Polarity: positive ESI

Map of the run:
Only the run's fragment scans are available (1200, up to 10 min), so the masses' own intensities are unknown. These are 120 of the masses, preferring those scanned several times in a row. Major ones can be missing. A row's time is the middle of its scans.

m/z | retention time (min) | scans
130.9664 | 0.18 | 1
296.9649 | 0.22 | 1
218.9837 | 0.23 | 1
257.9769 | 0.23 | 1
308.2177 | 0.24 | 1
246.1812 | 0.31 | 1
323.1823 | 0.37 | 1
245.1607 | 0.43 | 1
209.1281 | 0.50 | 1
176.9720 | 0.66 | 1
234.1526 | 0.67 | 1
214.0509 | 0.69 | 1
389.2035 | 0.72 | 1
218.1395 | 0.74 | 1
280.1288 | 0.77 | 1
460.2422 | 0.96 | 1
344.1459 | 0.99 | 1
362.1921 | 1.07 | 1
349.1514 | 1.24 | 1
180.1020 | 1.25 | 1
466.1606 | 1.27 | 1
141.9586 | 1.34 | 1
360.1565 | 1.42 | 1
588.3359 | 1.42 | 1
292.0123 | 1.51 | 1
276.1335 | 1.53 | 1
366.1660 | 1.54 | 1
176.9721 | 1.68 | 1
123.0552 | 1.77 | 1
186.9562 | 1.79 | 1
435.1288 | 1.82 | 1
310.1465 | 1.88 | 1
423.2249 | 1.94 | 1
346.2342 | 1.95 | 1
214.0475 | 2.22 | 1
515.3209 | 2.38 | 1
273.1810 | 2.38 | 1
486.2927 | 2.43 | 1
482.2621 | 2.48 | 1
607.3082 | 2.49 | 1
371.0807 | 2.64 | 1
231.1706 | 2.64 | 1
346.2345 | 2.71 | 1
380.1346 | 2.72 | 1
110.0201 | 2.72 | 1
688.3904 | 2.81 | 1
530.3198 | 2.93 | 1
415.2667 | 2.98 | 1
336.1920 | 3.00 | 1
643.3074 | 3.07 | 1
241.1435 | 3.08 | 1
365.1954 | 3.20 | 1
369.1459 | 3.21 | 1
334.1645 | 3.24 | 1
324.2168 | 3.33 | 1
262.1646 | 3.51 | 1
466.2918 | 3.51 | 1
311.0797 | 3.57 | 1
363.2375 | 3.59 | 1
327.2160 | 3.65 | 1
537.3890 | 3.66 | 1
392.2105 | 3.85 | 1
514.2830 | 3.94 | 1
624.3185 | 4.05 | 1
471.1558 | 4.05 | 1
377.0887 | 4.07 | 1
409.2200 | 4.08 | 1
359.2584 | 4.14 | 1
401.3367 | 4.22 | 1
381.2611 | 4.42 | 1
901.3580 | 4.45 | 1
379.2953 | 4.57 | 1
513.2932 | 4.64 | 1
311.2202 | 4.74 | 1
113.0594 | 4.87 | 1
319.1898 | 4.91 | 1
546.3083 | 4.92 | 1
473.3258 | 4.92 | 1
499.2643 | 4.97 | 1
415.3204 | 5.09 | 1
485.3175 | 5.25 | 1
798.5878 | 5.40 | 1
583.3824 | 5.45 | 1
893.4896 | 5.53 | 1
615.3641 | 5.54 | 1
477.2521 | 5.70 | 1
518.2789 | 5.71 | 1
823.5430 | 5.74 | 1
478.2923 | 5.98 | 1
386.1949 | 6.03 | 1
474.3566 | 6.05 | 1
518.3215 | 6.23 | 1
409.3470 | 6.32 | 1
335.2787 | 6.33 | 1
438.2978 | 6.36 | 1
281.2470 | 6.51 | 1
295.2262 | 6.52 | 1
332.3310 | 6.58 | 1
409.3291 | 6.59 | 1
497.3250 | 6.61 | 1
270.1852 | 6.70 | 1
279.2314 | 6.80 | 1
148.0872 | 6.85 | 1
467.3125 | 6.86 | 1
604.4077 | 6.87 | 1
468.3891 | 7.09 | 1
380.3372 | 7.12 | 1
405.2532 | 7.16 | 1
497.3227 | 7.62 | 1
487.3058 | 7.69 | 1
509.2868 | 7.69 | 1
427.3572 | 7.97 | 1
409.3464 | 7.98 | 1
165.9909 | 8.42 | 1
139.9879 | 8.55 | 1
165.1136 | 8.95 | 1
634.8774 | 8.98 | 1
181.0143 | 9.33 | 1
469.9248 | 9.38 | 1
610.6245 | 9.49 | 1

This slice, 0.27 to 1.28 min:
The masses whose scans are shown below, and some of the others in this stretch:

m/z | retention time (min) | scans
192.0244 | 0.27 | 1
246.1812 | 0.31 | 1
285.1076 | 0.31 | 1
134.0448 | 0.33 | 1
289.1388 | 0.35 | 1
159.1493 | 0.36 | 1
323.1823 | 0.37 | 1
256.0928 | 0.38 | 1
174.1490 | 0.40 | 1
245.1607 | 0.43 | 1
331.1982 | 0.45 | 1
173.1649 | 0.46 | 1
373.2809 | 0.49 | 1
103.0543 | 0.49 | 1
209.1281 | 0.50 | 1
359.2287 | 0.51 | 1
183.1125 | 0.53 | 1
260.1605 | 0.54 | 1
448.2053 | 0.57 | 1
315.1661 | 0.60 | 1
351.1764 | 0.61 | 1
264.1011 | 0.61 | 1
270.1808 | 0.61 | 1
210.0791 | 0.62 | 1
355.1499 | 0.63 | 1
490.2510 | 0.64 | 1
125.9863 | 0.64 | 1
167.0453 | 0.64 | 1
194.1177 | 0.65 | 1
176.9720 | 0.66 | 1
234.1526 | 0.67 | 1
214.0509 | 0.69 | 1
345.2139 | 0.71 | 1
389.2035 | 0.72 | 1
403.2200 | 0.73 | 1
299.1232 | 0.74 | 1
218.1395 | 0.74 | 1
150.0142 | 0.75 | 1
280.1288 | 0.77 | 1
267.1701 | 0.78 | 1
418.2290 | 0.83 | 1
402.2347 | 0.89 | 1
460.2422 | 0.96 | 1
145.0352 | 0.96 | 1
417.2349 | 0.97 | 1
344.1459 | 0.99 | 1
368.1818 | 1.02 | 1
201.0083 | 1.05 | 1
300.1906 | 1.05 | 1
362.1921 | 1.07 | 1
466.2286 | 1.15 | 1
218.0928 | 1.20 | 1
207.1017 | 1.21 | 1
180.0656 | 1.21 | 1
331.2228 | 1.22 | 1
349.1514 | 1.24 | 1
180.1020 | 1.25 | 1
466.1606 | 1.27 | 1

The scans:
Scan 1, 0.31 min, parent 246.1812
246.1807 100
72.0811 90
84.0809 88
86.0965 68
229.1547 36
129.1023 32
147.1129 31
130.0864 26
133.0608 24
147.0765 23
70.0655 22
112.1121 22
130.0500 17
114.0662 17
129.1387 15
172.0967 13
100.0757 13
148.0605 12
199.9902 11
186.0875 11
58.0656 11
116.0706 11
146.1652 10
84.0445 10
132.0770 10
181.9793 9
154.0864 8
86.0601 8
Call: Ion C11H24N3O3+, likely [M+H]+ of C11H23N3O3; structure open. Estimated probability 0.98. Likely class: Carboxylic acids and derivatives.
Peak formulas, by exact mass:
  58.0656: C3H8N+
  70.0655: C4H8N+
  72.0811: C4H10N+
  84.0445: C4H6NO+
  84.0809: C5H10N+
  86.0601: C4H8NO+
  86.0965: C5H12N+
  100.0757: C5H10NO+
  112.1121: C7H14N+
  114.0662: C4H8N3O+
  116.0706: C5H10NO2+
  129.1023: C6H13N2O+
  129.1387: C7H17N2+
  130.0500: C5H8NO3+
  130.0864: C6H12NO2+
  132.0770: C4H10N3O2+
  133.0608: C4H9N2O3+
  146.1652: C7H20N3+
  147.0765: C5H11N2O3+ (C6H13N lost)
  147.1129: C6H15N2O2+ (C5H9NO lost)
  154.0864: C8H12NO2+
  172.0967: C8H14NO3+ (C3H10N2 lost)
  229.1547: C11H21N2O3+ (NH3 lost)
  246.1807: C11H24N3O3+ (precursor)
Structure candidates for C11H23N3O3 [M+H]+, most likely first:
  N8-succinylspermidine, NCCCNCCCCNC(=O)CCC(=O)O: 0.45
  none of these: 0.55

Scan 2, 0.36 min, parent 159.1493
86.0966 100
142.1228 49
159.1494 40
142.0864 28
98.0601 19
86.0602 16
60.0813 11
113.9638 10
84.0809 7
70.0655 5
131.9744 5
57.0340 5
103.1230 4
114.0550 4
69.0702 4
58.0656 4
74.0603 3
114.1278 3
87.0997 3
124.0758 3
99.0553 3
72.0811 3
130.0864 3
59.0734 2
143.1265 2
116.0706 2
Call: Ion C8H19N2O+, likely [M+H]+ of C8H18N2O; structure open. Estimated probability 0.79.
Peak formulas, by exact mass:
  57.0340: C3H5O+
  60.0813: C3H10N+ (C5H9NO lost)
  70.0655: C4H8N+ (C4H11NO lost)
  84.0809: C5H10N+ (C3H9NO lost)
  86.0602: C4H8NO+ (C4H11N lost)
  86.0966: C5H12N+ (C3H7NO lost)
  103.1230: C5H15N2+ (C3H4O lost)
  142.1228: C8H16NO+ (NH3 lost)
  159.1494: C8H19N2O+ (precursor)
Structure candidates for C8H18N2O [M+H]+, most likely first:
  C3:0 Cadaverine, CCC(=O)NCCCCCN: 0.22
  none of these: 0.78

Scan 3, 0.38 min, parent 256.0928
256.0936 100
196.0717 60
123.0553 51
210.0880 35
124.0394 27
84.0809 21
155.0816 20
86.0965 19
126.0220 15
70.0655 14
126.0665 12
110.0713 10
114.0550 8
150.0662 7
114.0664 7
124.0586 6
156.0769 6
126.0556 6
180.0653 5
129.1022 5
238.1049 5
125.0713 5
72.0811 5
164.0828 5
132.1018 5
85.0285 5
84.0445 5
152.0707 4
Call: Ion formula probably C10H14N3O5+. Estimated probability 0.53.
Peak formulas, by exact mass:
  70.0655: C4H8N+
  72.0811: C4H10N+
  84.0445: C4H6NO+
  84.0809: C5H10N+
  85.0285: C4H5O2+
  110.0713: C5H8N3+
  114.0550: C5H8NO2+
  114.0664: C4H8N3O+
  123.0553: C6H7N2O+
  124.0394: C6H6NO2+
  125.0713: C6H9N2O+
  126.0556: C6H8NO2+
  126.0665: C5H8N3O+
  150.0662: C7H8N3O+
  152.0707: C8H10NO2+
  155.0816: C7H11N2O2+
  156.0769: C6H10N3O2+
  164.0828: C8H10N3O+ (C2H4O4 lost)
  180.0653: C9H10NO3+ (CH4N2O2 lost)
  196.0717: C8H10N3O3+ (C2H4O2 lost)
  210.0880: C9H12N3O3+ (CH2O2 lost)
  256.0936: C10H14N3O5+ (precursor)

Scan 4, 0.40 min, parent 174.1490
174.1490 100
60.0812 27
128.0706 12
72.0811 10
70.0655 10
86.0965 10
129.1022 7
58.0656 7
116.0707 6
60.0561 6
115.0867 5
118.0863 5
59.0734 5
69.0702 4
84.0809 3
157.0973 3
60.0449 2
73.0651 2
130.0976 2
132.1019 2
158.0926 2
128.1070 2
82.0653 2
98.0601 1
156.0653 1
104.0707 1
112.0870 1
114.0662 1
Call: The ion is C9H20NO2+. Estimated probability 0.95.
Peak formulas, by exact mass:
  58.0656: C3H8N+
  60.0449: C2H6NO+
  60.0812: C3H10N+
  69.0702: C5H9+
  70.0655: C4H8N+
  72.0811: C4H10N+
  73.0651: C4H9O+
  82.0653: C5H8N+
  84.0809: C5H10N+ (C4H10O2 lost)
  86.0965: C5H12N+ (C4H8O2 lost)
  104.0707: C4H10NO2+ (C5H10 lost)
  116.0707: C5H10NO2+ (C4H10 lost)
  118.0863: C5H12NO2+ (C4H8 lost)
  128.1070: C7H14NO+ (C2H6O lost)
  132.1019: C6H14NO2+ (C3H6 lost)
  174.1490: C9H20NO2+ (precursor)

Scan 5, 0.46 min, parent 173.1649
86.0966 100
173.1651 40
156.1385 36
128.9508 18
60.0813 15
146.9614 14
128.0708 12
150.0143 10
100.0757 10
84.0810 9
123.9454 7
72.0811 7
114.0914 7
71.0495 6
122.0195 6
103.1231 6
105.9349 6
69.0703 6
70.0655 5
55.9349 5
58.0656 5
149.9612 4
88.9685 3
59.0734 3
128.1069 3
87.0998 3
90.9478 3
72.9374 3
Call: Ion C9H21N2O+, likely [M+H]+ of C9H20N2O; structure open. Estimated probability 0.93.
Peak formulas, by exact mass:
  58.0656: C3H8N+
  60.0813: C3H10N+
  69.0703: C5H9+
  70.0655: C4H8N+
  71.0495: C4H7O+
  72.0811: C4H10N+
  84.0810: C5H10N+ (C4H11NO lost)
  86.0966: C5H12N+ (C4H9NO lost)
  100.0757: C5H10NO+ (C4H11N lost)
  103.1231: C5H15N2+ (C4H6O lost)
  114.0914: C6H12NO+ (C3H9N lost)
  156.1385: C9H18NO+ (NH3 lost)
  173.1651: C9H21N2O+ (precursor)

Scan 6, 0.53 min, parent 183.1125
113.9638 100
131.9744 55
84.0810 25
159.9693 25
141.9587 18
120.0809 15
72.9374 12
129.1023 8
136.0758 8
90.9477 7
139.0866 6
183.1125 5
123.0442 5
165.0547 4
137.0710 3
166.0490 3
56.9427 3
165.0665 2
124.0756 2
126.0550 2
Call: The ion is C9H15N2O2+. A better scan would help confirm this. Much of the strong signal is not assigned to this ion.

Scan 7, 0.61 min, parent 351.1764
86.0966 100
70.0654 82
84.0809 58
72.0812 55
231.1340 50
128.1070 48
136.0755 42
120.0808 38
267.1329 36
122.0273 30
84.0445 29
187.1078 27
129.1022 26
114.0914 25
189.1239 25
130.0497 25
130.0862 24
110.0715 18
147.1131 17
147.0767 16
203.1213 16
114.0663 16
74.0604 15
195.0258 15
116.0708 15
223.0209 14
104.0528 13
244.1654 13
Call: Ion C14H27N2O8+, likely [M+H]+ of C14H26N2O8; structure open. A better scan would help confirm this. Estimated probability 0.73.
Peak formulas, by exact mass:
  70.0654: C4H8N+
  72.0812: C4H10N+
  74.0604: C3H8NO+
  84.0445: C4H6NO+
  84.0809: C5H10N+
  86.0966: C5H12N+
  114.0914: C6H12NO+
  116.0708: C5H10NO2+
  120.0808: C8H10N+
  128.1070: C7H14NO+
  129.1022: C6H13N2O+
  130.0497: C5H8NO3+
  130.0862: C6H12NO2+
  136.0755: C8H10NO+
  147.0767: C5H11N2O3+
  147.1131: C6H15N2O2+
  187.1078: C8H15N2O3+
  189.1239: C8H17N2O3+
  195.0258: C4H7N2O7+
  223.0209: C5H7N2O8+
  231.1340: C10H19N2O4+
  267.1329: C13H19N2O4+

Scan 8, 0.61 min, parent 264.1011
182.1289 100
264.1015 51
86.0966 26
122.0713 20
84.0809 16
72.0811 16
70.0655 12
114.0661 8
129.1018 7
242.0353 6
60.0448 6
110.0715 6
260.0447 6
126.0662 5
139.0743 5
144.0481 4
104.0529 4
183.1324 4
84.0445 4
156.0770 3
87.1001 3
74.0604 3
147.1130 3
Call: Low-mass fragments fit 126.0662 C5H8N3O+, 122.0713 C6H8N3+, 114.0661 C4H8N3O+, 86.0966 C5H12N+, 84.0809 C5H10N+, 72.0811 C4H10N+, 70.0655 C4H8N+, 60.0448 C2H6NO+. Candidate ion formulas, none certain: C9H18N3O4S+, score 0.36.

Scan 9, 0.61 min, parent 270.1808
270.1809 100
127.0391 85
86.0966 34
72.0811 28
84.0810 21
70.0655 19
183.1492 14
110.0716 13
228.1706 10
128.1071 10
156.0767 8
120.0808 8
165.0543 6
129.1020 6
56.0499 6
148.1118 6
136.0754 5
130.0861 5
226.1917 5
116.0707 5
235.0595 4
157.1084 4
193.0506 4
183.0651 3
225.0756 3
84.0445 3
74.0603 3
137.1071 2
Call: Ion formula probably C13H24N3O3+. Another ion of the same compound would help confirm this. Estimated probability 0.81.
Peak formulas, by exact mass:
  56.0499: C3H6N+
  70.0655: C4H8N+
  72.0811: C4H10N+
  84.0810: C5H10N+
  86.0966: C5H12N+
  110.0716: C5H8N3+
  116.0707: C5H10NO2+
  120.0808: C8H10N+
  127.0391: C6H7O3+
  128.1071: C7H14NO+
  129.1020: C6H13N2O+
  130.0861: C6H12NO2+
  136.0754: C8H10NO+
  148.1118: C10H14N+
  156.0767: C6H10N3O2+
  183.1492: C10H19N2O+ (C3H5NO2 lost)
  226.1917: C12H24N3O+ (CO2 lost)
  228.1706: C11H22N3O2+ (C2H2O lost)
  270.1809: C13H24N3O3+ (precursor)

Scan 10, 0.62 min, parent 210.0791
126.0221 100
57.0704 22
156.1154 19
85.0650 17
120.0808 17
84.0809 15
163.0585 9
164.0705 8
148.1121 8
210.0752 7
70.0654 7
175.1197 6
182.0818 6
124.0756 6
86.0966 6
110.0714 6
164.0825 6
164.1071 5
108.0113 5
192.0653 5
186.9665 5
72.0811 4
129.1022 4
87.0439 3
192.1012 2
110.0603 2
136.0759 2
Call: Ion C7H16NO4S+, likely [M+H]+ of C7H15NO4S; structure open. Estimated probability 0.96. Likely class: Fatty Acyls.
Peak formulas, by exact mass:
  57.0704: C4H9+
  70.0654: C4H8N+
  72.0811: C4H10N+
  84.0809: C5H10N+
  85.0650: C5H9O+
  86.0966: C5H12N+
  108.0113: C2H6NO2S+
  124.0756: C7H10NO+
  126.0221: C2H8NO3S+ (C5H8O lost)
Structure candidates for C7H15NO4S [M+H]+, most likely first:
  Tau-C5:0, CCCCC(=O)NCCS(=O)(=O)O (in silico): 0.08
  CC(C)CC(=O)NCCS(=O)(=O)O (in silico): 0.05
  none of these: 0.87

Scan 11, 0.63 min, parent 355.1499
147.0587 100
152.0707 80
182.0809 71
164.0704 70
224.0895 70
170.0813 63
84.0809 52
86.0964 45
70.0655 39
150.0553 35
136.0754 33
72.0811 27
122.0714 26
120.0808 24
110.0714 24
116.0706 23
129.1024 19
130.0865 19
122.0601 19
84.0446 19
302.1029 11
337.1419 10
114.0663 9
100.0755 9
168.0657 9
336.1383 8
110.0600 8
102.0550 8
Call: Ion C16H23N2O7+, likely [M+H]+ of C16H22N2O7; structure open. A better scan would help confirm this. Estimated probability 0.73.
Peak formulas, by exact mass:
  70.0655: C4H8N+
  72.0811: C4H10N+
  84.0446: C4H6NO+
  84.0809: C5H10N+
  86.0964: C5H12N+
  100.0755: C5H10NO+
  102.0550: C4H8NO2+
  110.0600: C6H8NO+
  116.0706: C5H10NO2+
  120.0808: C8H10N+
  122.0601: C7H8NO+
  129.1024: C6H13N2O+
  130.0865: C6H12NO2+
  136.0754: C8H10NO+
  150.0553: C8H8NO2+
  152.0707: C8H10NO2+
  164.0704: C9H10NO2+
  168.0657: C8H10NO3+
  170.0813: C8H12NO3+
  182.0809: C9H12NO3+
  302.1029: C16H16NO5+ (2 H2O + NH3 lost)

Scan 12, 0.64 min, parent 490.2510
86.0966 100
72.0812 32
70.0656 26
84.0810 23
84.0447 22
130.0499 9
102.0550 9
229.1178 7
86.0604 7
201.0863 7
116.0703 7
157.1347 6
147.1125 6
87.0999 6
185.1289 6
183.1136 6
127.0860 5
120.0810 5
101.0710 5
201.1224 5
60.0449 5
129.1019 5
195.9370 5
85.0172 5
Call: Ion formula probably C20H36N5O9+. Estimated probability 0.53.
Peak formulas, by exact mass:
  60.0449: C2H6NO+
  70.0656: C4H8N+
  72.0812: C4H10N+
  84.0447: C4H6NO+
  84.0810: C5H10N+
  86.0604: C4H8NO+
  86.0966: C5H12N+
  101.0710: C4H9N2O+
  102.0550: C4H8NO2+
  116.0703: C5H10NO2+
  120.0810: C8H10N+
  127.0860: C6H11N2O+
  129.1019: C6H13N2O+
  130.0499: C5H8NO3+
  147.1125: C6H15N2O2+
  183.1136: C9H15N2O2+
  185.1289: C9H17N2O2+
  201.0863: C8H13N2O4+
  229.1178: C10H17N2O4+

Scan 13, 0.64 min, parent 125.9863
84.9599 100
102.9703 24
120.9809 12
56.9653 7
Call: Reads as calcium adduct ion (CaC3H4NO2+). Estimated probability 0.65.

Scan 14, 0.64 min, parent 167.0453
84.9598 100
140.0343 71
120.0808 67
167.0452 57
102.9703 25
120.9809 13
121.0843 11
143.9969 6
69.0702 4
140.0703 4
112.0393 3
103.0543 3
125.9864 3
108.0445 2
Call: Reads as calcium adduct ion (CaCH11N4O3+). Estimated probability 0.51.

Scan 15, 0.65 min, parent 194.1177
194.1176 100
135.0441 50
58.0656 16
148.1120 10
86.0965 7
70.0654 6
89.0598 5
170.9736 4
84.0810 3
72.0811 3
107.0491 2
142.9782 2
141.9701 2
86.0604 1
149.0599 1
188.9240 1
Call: [M]+ of C11H16NO2; best candidate, uncertain: (4-carboxyphenyl)methyl-trimethylazanium, C[N+](C)(C)Cc1ccc(C(=O)O)cc1. Estimated probability 0.52.
Peak formulas, by exact mass:
  58.0656: C3H8N+
  70.0654: C4H8N+
  72.0811: C4H10N+
  84.0810: C5H10N+
  86.0965: C5H12N+
  107.0491: C7H7O+ (C4H9NO lost)
  135.0441: C8H7O2+ (C3H9N lost)
  148.1120: C10H14N+ (CH2O2 lost)
  194.1176: C11H16NO2+ (precursor)
Structure candidates for C11H16NO2 [M]+, most likely first:
  (4-carboxyphenyl)methyl-trimethylazanium, C[N+](C)(C)Cc1ccc(C(=O)O)cc1: 0.52
  (3-carboxyphenyl)methyl-trimethylazanium, C[N+](C)(C)Cc1cccc(C(=O)O)c1: 0.06
  none of these: 0.42

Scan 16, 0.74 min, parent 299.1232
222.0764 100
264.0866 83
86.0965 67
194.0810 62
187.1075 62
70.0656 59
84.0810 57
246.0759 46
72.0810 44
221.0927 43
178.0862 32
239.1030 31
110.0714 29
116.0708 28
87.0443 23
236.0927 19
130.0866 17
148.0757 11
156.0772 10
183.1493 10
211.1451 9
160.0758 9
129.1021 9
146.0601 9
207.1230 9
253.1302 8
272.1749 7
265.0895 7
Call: Ion formula probably C13H19N2O6+. Estimated probability 0.74.
Peak formulas, by exact mass:
  70.0656: C4H8N+
  72.0810: C4H10N+
  84.0810: C5H10N+
  86.0965: C5H12N+
  87.0443: C4H7O2+
  116.0708: C5H10NO2+
  129.1021: C6H13N2O+
  130.0866: C6H12NO2+
  146.0601: C9H8NO+
  148.0757: C9H10NO+
  160.0758: C10H10NO+
  178.0862: C10H12NO2+
  183.1493: C10H19N2O+
  187.1075: C8H15N2O3+
  194.0810: C10H12NO3+
  211.1451: C11H19N2O2+ (C2O4 lost)
  221.0927: C11H13N2O3+ (C2H6O3 lost)
  222.0764: C11H12NO4+ (C2H7NO2 lost)
  236.0927: C12H14NO4+ (CH5NO2 lost)
  239.1030: C11H15N2O4+ (C2H4O2 lost)
  246.0759: C13H12NO4+ (2 H2O + NH3 lost)
  264.0866: C13H14NO5+ (H2O + NH3 lost)
Structure candidates for C13H15NO6 [M+NH4]+, most likely first:
  O=C(O)CCc1cc(O)c2n(c1=O)C(C(=O)O)CCC2: 0.16
  none of these: 0.84

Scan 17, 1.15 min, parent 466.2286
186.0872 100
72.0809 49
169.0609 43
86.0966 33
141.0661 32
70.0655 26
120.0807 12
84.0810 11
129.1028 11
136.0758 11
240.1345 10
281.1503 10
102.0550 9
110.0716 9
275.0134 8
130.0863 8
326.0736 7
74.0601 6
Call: Ion C21H32N5O7+, likely [M+H]+ of C21H31N5O7; structure open. Estimated probability 0.94.
Peak formulas, by exact mass:
  70.0655: C4H8N+
  72.0809: C4H10N+
  74.0601: C3H8NO+
  84.0810: C5H10N+
  86.0966: C5H12N+
  102.0550: C4H8NO2+
  110.0716: C5H8N3+
  120.0807: C8H10N+
  129.1028: C6H13N2O+
  130.0863: C6H12NO2+
  136.0758: C8H10NO+
  141.0661: C6H9N2O2+
  169.0609: C7H9N2O3+
  186.0872: C7H12N3O3+
  240.1345: C11H18N3O3+
  281.1503: C14H21N2O4+
  326.0736: C11H12N5O7+

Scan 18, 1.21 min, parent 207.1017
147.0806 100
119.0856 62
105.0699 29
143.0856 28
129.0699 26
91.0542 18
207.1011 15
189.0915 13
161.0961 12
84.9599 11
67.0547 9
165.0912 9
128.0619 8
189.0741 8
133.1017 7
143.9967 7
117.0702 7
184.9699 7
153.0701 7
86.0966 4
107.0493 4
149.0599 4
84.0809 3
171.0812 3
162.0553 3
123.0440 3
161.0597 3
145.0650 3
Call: The ion is C12H15O3+. Estimated probability 1.00.
Peak formulas, by exact mass:
  67.0547: C5H7+
  91.0542: C7H7+
  105.0699: C8H9+
  117.0702: C9H9+ (C3H6O3 lost)
  119.0856: C9H11+ (C3H4O3 lost)
  129.0699: C10H9+ (C2H6O3 lost)
  133.1017: C10H13+ (C2H2O3 lost)
  143.0856: C11H11+ (CH2O2 + H2O lost)
  147.0806: C10H11O+ (C2H4O2 lost)
  153.0701: C12H9+ (3 H2O lost)
  161.0961: C11H13O+ (CH2O2 lost)
  165.0912: C10H13O2+ (C2H2O lost)
  189.0915: C12H13O2+ (H2O lost)
  207.1011: C12H15O3+ (precursor)
Structure candidates for C12H14O3 [M+H]+, most likely first:
  CC(=O)C=CC=CC=CC1CCC(=O)O1 (in silico): 0.06
  1,5,5a,6,7,8a,9,9a-octahydroazuleno[6,7-b]furan-2,8-dione, O=C1CC2CC3C(=O)CCC3CC=C2O1: 0.06
  none of these: 0.88

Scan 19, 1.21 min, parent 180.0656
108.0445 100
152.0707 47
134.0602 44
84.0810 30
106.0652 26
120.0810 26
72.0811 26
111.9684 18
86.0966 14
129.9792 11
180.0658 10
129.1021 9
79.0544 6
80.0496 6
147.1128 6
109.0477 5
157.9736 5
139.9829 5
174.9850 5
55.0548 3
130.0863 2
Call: The ion is C9H10NO3+. Estimated probability 0.99.
Peak formulas, by exact mass:
  79.0544: C6H7+
  80.0496: C5H6N+
  106.0652: C7H8N+ (C2H2O3 lost)
  108.0445: C6H6NO+ (C3H4O2 lost)
  134.0602: C8H8NO+ (CH2O2 lost)
  152.0707: C8H10NO2+ (CO lost)
  180.0658: C9H10NO3+ (precursor)
Structure candidates, most likely first:
  2-[2-formyl-5-(hydroxymethyl)pyrrol-1-yl]propanoic acid, CC(C(=O)O)n1c(C=O)ccc1CO as [M+H-H2O]+ (in silico): 0.08
  CC1C(=O)OCc2ccc(C=O)n21 as [M+H]+: 0.04
  none of these: 0.88

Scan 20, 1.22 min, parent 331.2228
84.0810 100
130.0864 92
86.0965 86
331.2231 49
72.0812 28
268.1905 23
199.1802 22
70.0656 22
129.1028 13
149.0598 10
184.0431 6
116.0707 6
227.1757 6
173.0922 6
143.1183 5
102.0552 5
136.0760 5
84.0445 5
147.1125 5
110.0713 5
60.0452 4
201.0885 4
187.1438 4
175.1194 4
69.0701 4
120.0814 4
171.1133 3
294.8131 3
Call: Ion C16H31N2O5+, likely [M+H]+ of C16H30N2O5; structure open. Estimated probability 0.91. Likely class: Carboxylic acids and derivatives.
Peak formulas, by exact mass:
  70.0656: C4H8N+
  72.0812: C4H10N+
  84.0445: C4H6NO+
  84.0810: C5H10N+
  86.0965: C5H12N+
  102.0552: C4H8NO2+
  116.0707: C5H10NO2+
  129.1028: C6H13N2O+
  130.0864: C6H12NO2+
  136.0760: C8H10NO+
  143.1183: C7H15N2O+
  147.1125: C6H15N2O2+
  149.0598: C9H9O2+
  173.0922: C7H13N2O3+
  199.1802: C11H23N2O+
  227.1757: C12H23N2O2+
  268.1905: C15H26NO3+ (CH5NO2 lost)
  331.2231: C16H31N2O5+ (precursor)
Structure candidates for C16H30N2O5 [M+H]+, most likely first:
  NC(CCCCNC(=O)CCCCCCCCC(=O)O)C(=O)O (in silico): 0.12
  NCCCCC(NC(=O)CCCCCCCCC(=O)O)C(=O)O (in silico): 0.07
  none of these: 0.81

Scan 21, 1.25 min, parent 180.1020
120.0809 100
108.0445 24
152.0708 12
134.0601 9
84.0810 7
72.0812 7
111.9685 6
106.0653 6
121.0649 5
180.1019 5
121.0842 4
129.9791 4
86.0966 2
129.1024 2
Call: Ion C10H14NO2+, likely [M+H]+ of C10H13NO2; structure open. Estimated probability 0.94.
Peak formulas, by exact mass:
  72.0812: C4H10N+
  84.0810: C5H10N+ (C5H4O2 lost)
  106.0653: C7H8N+ (C3H6O2 lost)
  108.0445: C6H6NO+ (C4H8O lost)
  120.0809: C8H10N+ (C2H4O2 lost)
  121.0649: C8H9O+ (C2H5NO lost)
  134.0601: C8H8NO+ (C2H6O lost)
  152.0708: C8H10NO2+ (C2H4 lost)
  180.1019: C10H14NO2+ (precursor)
Structure candidates for C10H13NO2 [M+H]+, most likely first:
  N-[4-(2-hydroxyethyl)phenyl]acetamide, CC(=O)Nc1ccc(CCO)cc1: 0.06
  Methyl l-phenylalaninate, COC(=O)C(N)Cc1ccccc1: 0.04
  none of these: 0.90

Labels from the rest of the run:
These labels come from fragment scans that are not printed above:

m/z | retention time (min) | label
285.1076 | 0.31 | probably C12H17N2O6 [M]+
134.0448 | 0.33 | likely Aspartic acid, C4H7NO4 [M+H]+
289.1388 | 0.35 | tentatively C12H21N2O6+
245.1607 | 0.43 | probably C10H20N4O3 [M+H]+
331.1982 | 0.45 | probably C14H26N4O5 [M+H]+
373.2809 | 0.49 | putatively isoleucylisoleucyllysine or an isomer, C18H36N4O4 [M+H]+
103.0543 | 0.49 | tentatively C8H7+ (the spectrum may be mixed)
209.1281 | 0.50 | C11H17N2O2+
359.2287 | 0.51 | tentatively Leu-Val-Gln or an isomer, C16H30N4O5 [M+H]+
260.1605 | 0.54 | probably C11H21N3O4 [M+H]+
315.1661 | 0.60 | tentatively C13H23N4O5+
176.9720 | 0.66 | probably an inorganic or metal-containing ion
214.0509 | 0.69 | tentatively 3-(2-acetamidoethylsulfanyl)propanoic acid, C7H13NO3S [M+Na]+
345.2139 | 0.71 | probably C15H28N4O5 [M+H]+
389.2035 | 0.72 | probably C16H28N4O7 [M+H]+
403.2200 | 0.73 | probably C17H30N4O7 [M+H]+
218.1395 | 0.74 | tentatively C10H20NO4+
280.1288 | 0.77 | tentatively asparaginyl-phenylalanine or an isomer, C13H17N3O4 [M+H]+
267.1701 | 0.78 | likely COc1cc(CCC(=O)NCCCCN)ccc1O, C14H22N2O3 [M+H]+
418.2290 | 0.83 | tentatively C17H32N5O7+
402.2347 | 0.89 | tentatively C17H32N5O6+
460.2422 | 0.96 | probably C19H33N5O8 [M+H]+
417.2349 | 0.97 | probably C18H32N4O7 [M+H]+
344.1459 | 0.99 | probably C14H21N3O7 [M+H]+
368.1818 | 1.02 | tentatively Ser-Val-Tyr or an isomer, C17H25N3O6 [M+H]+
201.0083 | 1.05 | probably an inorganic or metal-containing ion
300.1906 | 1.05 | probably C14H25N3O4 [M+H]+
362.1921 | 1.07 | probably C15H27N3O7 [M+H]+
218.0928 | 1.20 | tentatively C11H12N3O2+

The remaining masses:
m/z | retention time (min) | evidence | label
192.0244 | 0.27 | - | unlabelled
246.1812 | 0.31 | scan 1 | probably C11H23N3O3 [M+H]+
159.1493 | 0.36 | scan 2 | probably C8H18N2O [M+H]+
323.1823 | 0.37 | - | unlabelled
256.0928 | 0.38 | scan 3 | tentatively C10H14N3O5+
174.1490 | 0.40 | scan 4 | C9H20NO2+
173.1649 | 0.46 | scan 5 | probably C9H20N2O [M+H]+
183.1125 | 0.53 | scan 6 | probably C9H15N2O2+ (the spectrum may be mixed)
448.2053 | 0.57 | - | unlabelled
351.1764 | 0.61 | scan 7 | probably C14H26N2O8 [M+H]+
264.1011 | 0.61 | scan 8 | unlabelled
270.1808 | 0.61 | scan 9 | tentatively C13H24N3O3+
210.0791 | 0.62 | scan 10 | probably C7H15NO4S [M+H]+
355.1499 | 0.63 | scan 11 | probably C16H22N2O7 [M+H]+
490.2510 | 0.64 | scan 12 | tentatively C20H36N5O9+
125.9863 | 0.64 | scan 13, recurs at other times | probably a calcium adduct ion (perhaps background, or a peak's tail)
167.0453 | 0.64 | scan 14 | probably a calcium adduct ion
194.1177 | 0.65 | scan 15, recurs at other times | tentatively (4-carboxyphenyl)methyl-trimethylazanium, C11H16NO2 [M]+, usually a lab contaminant (perhaps background, or a peak's tail)
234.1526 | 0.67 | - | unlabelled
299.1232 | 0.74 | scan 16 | tentatively C13H19N2O6+
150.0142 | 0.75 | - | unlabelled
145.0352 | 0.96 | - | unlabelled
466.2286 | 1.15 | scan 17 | probably C21H31N5O7 [M+H]+
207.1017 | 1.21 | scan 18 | C12H15O3+
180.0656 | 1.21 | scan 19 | C9H10NO3+
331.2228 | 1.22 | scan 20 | probably C16H30N2O5 [M+H]+
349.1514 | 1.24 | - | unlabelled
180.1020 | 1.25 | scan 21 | probably C10H13NO2 [M+H]+
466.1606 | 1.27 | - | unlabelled